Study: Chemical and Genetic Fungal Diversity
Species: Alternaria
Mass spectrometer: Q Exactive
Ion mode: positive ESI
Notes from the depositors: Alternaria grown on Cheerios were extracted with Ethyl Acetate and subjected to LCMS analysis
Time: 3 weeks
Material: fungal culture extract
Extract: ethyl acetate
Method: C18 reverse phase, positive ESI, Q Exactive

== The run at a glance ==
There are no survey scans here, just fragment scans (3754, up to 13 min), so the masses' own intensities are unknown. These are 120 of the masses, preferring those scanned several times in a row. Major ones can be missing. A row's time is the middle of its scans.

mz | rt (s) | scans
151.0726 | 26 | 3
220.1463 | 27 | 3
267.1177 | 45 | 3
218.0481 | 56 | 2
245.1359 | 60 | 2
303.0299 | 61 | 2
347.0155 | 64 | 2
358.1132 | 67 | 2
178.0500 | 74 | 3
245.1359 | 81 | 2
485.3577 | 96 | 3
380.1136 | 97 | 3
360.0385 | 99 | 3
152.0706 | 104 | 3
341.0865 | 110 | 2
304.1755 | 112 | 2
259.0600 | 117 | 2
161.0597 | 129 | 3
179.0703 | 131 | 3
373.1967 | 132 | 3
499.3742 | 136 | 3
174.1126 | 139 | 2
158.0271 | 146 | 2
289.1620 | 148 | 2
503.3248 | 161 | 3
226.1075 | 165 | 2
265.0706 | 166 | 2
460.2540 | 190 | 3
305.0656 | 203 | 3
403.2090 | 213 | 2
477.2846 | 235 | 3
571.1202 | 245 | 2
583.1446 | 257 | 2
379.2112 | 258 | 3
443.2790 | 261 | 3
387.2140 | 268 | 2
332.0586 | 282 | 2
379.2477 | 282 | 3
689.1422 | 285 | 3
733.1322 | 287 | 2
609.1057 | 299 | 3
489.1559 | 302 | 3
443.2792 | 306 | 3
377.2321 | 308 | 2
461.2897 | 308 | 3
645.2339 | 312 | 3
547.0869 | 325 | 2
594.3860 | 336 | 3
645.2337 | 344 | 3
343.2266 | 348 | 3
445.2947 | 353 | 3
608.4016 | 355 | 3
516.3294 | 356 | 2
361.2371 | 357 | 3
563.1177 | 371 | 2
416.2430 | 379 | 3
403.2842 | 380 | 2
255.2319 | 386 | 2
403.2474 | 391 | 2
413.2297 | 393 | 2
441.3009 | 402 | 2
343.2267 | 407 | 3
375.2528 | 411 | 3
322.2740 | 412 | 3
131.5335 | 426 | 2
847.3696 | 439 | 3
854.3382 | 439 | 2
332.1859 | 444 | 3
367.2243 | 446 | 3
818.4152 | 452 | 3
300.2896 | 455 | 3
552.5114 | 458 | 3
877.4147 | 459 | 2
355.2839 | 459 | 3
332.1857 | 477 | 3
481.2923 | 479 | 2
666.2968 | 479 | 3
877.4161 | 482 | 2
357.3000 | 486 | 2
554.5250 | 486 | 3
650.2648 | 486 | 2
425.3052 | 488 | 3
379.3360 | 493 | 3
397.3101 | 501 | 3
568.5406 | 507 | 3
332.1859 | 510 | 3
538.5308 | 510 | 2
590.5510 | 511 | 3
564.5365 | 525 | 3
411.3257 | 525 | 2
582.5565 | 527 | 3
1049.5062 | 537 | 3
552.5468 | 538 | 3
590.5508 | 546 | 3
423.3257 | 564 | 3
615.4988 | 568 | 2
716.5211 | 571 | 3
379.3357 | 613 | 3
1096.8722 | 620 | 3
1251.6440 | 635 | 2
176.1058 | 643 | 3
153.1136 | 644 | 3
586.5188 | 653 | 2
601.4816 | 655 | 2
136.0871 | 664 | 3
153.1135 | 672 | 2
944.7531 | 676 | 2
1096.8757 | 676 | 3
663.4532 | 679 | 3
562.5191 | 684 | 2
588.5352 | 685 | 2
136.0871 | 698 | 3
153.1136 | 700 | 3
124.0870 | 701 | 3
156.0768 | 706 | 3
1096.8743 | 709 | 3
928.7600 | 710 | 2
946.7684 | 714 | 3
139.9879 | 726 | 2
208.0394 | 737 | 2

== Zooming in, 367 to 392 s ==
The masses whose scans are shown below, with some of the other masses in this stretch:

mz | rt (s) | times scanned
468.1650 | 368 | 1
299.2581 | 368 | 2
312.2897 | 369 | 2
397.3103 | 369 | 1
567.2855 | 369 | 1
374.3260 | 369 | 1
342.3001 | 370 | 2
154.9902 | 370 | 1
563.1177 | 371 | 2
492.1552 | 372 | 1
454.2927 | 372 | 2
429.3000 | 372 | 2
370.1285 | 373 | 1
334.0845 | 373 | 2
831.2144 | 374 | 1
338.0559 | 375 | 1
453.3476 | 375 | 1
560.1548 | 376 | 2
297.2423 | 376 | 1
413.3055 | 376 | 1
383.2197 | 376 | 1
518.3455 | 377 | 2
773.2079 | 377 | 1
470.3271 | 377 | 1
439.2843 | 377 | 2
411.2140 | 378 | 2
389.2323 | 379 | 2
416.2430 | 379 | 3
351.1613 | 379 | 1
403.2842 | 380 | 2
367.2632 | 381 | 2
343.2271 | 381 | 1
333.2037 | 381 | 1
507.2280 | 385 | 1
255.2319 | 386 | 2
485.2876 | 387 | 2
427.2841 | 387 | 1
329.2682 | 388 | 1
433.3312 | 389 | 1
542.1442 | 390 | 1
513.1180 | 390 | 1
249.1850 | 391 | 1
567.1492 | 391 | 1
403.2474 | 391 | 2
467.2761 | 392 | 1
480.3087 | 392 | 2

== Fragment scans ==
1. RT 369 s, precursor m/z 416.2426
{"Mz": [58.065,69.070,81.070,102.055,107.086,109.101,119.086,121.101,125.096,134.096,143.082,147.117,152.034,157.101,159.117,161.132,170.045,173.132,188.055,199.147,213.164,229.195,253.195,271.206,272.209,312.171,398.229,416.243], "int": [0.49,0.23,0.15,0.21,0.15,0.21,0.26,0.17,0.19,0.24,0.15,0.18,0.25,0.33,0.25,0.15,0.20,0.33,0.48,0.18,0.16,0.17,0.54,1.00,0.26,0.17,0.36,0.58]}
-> Mass differences fit C8H13NO5 to 213.164. C24H34NO5+; most likely C24H33NO5 as [M+H]+. No structure assigned. This scan alone may not settle the call. (p = 0.75)

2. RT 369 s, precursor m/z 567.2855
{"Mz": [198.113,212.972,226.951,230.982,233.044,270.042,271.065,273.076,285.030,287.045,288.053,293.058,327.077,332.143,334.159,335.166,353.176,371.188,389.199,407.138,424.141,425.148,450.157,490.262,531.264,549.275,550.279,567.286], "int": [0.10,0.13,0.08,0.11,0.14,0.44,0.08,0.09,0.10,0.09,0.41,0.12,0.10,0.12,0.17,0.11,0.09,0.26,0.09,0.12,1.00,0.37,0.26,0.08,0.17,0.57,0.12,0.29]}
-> Mass differences fit H2O to 549.275, 2 H2O to 531.264. Ranked ion formulas (unconfirmed): C27H43N4O7S+ 0.12. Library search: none.

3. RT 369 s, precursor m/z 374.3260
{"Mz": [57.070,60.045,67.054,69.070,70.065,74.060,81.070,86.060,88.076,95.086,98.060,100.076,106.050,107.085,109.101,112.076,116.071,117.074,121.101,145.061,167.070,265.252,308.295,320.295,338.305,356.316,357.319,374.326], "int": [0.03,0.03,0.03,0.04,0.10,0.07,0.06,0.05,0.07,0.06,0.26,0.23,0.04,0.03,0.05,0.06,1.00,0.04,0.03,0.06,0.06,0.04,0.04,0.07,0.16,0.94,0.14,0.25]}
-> Mass differences fit H2O to 356.316, 2 H2O to 338.305. Tentatively the lipid Cer 21:0;O3 (C21H43NO4, [M+H]+). (p = 0.65)

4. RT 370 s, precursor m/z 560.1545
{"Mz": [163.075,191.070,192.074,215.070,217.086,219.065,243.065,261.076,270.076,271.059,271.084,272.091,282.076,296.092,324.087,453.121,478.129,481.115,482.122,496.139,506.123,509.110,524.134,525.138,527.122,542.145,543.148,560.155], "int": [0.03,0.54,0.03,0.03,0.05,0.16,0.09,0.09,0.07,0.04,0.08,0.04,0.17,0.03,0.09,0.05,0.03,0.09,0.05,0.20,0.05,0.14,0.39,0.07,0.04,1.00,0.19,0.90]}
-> Mass differences fit H2O to 542.145, 2 H2O to 524.134, CH2O2 + H2O to 496.139. Tentatively COc1cc(O)c2c(c1)C1=CC3=Nc4cc(C)c(-c5cc(OC)cc(O)c5C(=O)O)cc4OC3(O)CC1(C)OC2=O or a related isomer (C30H25NO10, [M+H]+). (p = 0.52). Likely class: Benzoxazines.
Chance of each structure for C30H25NO10 [M+H]+: 0.41 COc1cc(O)c2c(c1)C1=CC3=Nc4cc(C)c(-c5cc(OC)cc(O)c5C(=O)O)cc4OC3(O)CC1(C)OC2=O | 0.59 none of these

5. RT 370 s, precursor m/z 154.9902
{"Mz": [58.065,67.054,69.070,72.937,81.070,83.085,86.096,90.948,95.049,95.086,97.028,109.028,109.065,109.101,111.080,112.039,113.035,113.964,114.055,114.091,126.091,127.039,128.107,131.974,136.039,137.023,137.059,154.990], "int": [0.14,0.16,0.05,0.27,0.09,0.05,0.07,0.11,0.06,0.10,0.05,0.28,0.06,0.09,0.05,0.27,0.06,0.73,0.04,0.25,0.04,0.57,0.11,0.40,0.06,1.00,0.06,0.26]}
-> Likely iron adduct ion: FeC4H7N2O+. This scan alone may not settle the call. (p = 0.91)

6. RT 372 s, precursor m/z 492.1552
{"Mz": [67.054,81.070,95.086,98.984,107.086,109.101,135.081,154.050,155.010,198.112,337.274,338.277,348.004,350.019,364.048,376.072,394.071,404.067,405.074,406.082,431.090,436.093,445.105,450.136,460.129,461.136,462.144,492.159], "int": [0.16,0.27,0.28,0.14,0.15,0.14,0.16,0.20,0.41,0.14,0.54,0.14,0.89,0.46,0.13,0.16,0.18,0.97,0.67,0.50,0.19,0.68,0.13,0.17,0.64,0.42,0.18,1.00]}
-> Mass differences fit CH2O to 462.144, CH4O to 460.129, C4H8 to 436.093. Low-mass fragments fit 154.050 C7H8NO3+, 135.081 C9H11O+, 95.086 C7H11+, 81.070 C6H9+, 67.054 C5H7+. Ranked ion formulas (unconfirmed): C20H32NO9P2+ 0.39. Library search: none.

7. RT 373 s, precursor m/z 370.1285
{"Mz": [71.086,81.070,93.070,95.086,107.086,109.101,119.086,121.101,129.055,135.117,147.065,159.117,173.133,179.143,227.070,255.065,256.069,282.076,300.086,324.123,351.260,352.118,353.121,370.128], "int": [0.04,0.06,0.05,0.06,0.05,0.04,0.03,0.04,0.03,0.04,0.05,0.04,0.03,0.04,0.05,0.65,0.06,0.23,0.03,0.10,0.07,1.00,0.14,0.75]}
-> Tentative composition C20H20NO6+. (p = 0.84)

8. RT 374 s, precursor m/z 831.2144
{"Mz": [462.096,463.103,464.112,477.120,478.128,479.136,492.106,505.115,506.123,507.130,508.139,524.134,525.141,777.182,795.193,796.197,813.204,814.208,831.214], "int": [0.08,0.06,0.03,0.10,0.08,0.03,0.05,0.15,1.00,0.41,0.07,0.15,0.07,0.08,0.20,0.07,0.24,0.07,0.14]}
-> Mass differences fit H2O to 813.204, 2 H2O to 795.193. Formula: undetermined. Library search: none.

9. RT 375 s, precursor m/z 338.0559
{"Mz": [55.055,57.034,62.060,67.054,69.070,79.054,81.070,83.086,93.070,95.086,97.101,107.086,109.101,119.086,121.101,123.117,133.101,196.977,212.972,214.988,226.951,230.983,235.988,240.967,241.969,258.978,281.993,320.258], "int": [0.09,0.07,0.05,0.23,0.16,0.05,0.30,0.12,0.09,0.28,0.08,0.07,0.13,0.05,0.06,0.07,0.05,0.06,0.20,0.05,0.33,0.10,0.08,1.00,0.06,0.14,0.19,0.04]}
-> Reads as inorganic or metal-containing ion. This scan alone may not settle the call. (p = 0.78)

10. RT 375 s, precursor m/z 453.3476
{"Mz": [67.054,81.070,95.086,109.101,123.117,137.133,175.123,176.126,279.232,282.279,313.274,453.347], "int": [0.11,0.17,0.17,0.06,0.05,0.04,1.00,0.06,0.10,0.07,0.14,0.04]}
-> Tentative composition C29H45N2O2+. (p = 0.82)

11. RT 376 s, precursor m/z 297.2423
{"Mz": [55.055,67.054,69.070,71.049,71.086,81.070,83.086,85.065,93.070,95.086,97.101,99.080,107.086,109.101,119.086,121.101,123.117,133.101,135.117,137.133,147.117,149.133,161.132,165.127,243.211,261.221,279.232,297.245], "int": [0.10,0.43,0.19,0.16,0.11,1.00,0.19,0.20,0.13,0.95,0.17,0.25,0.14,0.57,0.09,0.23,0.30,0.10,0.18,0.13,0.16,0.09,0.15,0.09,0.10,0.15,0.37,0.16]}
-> Mass differences fit H2O to 279.232, 2 H2O to 261.221, 3 H2O to 243.211. Tentatively the lipid FA 18:1;O2 (C18H34O4, [M+H-H2O]+). (p = 0.55)

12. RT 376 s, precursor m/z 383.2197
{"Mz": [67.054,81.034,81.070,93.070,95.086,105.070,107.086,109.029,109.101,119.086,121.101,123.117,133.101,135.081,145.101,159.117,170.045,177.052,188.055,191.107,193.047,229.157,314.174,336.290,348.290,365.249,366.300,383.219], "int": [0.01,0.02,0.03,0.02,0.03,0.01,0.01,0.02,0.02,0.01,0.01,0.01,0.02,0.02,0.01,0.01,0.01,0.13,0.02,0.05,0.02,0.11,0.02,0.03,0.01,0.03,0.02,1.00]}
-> Tentative composition C22H32NaO4+. (p = 0.83)

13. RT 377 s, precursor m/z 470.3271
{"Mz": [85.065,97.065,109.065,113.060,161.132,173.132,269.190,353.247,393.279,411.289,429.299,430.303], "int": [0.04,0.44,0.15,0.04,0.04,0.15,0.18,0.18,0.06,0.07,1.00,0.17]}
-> Tentative composition C29H44NO4+. Another ion of the same compound would help confirm this. (p = 0.88)

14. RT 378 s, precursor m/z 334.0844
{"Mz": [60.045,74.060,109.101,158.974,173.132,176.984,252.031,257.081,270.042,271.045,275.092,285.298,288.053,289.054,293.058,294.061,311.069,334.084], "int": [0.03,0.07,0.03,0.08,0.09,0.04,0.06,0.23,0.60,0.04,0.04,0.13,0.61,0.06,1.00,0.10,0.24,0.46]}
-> Low-mass fragments fit 74.060 C3H8NO+. Formula: undetermined. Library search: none.

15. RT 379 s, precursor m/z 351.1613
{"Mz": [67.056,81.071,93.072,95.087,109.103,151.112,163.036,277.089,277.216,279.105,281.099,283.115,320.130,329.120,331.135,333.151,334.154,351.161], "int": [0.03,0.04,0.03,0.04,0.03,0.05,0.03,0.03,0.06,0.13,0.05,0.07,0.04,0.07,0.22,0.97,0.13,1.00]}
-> Mass differences fit H2O to 333.151. Ranked ion formulas (unconfirmed): C19H27O4S+ 0.10; C13H28N4O3PS+ 0.09. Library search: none.

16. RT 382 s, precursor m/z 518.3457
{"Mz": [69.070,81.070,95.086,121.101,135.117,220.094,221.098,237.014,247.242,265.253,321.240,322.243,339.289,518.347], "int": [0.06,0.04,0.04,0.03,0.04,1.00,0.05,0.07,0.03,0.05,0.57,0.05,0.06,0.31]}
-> Tentative composition C28H49NNaO6+. (p = 0.63)

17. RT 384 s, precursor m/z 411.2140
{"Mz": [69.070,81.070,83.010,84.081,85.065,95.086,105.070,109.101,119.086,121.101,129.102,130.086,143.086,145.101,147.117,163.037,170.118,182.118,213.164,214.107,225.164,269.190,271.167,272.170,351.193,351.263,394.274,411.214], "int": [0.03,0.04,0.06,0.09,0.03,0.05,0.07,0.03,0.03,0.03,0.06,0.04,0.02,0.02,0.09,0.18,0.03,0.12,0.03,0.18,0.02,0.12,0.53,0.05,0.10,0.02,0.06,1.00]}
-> Mass differences fit C2H4O2 to 351.193. Low-mass fragments fit 147.117 C11H15+, 129.102 C6H13N2O+, 105.070 C8H9+, 95.086 C7H11+, 84.081 C5H10N+. Commonly read as 84.081 (lysine or pipecolate immonium), though other structures fit. Formula: undetermined. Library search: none.

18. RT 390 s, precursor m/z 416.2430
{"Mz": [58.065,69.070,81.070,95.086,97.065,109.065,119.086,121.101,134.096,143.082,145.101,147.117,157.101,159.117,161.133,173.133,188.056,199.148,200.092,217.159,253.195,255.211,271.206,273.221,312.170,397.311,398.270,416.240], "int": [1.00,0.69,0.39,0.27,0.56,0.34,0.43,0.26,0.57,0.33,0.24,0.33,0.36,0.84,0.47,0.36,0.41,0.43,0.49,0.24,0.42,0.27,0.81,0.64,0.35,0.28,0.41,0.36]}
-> C24H34NO5+; most likely C24H33NO5 as [M+H]+. No structure assigned. (p = 0.79)

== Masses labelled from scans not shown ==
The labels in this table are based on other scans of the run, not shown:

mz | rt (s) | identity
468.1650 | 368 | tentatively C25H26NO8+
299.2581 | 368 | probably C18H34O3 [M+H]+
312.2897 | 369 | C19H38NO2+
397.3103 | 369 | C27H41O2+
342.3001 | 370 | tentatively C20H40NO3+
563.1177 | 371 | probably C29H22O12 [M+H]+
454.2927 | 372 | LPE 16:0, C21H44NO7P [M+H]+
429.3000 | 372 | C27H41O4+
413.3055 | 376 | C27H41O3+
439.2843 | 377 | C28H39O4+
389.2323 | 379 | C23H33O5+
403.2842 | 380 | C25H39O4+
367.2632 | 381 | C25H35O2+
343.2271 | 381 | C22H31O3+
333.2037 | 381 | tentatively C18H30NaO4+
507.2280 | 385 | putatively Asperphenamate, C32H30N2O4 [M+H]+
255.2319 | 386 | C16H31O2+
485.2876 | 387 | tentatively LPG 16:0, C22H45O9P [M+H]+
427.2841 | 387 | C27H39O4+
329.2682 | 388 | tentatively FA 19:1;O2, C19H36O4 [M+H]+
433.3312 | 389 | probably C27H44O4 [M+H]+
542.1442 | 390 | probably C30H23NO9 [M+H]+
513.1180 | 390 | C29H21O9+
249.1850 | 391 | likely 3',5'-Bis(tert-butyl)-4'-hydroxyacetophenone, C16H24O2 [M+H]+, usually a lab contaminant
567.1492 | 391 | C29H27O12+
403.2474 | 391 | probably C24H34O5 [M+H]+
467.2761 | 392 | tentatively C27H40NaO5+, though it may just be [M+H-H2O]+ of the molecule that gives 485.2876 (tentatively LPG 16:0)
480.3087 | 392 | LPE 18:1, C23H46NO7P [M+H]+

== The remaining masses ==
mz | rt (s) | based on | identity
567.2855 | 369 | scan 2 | unassigned
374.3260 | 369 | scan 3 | tentatively Cer 21:0;O3, C21H43NO4 [M+H]+
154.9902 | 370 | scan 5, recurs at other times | probably an iron adduct ion (perhaps background, or a peak's tail)
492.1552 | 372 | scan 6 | unassigned
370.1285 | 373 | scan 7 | tentatively C20H20NO6+
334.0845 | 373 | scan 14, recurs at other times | unassigned (perhaps background, or a peak's tail)
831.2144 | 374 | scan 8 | unassigned
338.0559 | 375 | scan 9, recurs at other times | probably an inorganic or metal-containing ion (perhaps background, or a peak's tail)
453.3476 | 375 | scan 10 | tentatively C29H45N2O2+
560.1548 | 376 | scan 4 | tentatively COc1cc(O)c2c(c1)C1=CC3=Nc4cc(C)c(-c5cc(OC)cc(O)c5C(=O)O)cc4OC3(O)CC1(C)OC2=O or an isomer, C30H25NO10 [M+H]+
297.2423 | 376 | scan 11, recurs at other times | tentatively FA 18:1;O2, C18H34O4 [M+H-H2O]+ (perhaps background, or a peak's tail)
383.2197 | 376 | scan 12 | tentatively C22H32NaO4+
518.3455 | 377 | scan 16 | tentatively C28H49NNaO6+
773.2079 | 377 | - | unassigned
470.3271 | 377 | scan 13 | tentatively C29H44NO4+
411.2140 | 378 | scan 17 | unassigned
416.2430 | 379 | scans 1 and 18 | probably C24H33NO5 [M+H]+
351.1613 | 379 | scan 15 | unassigned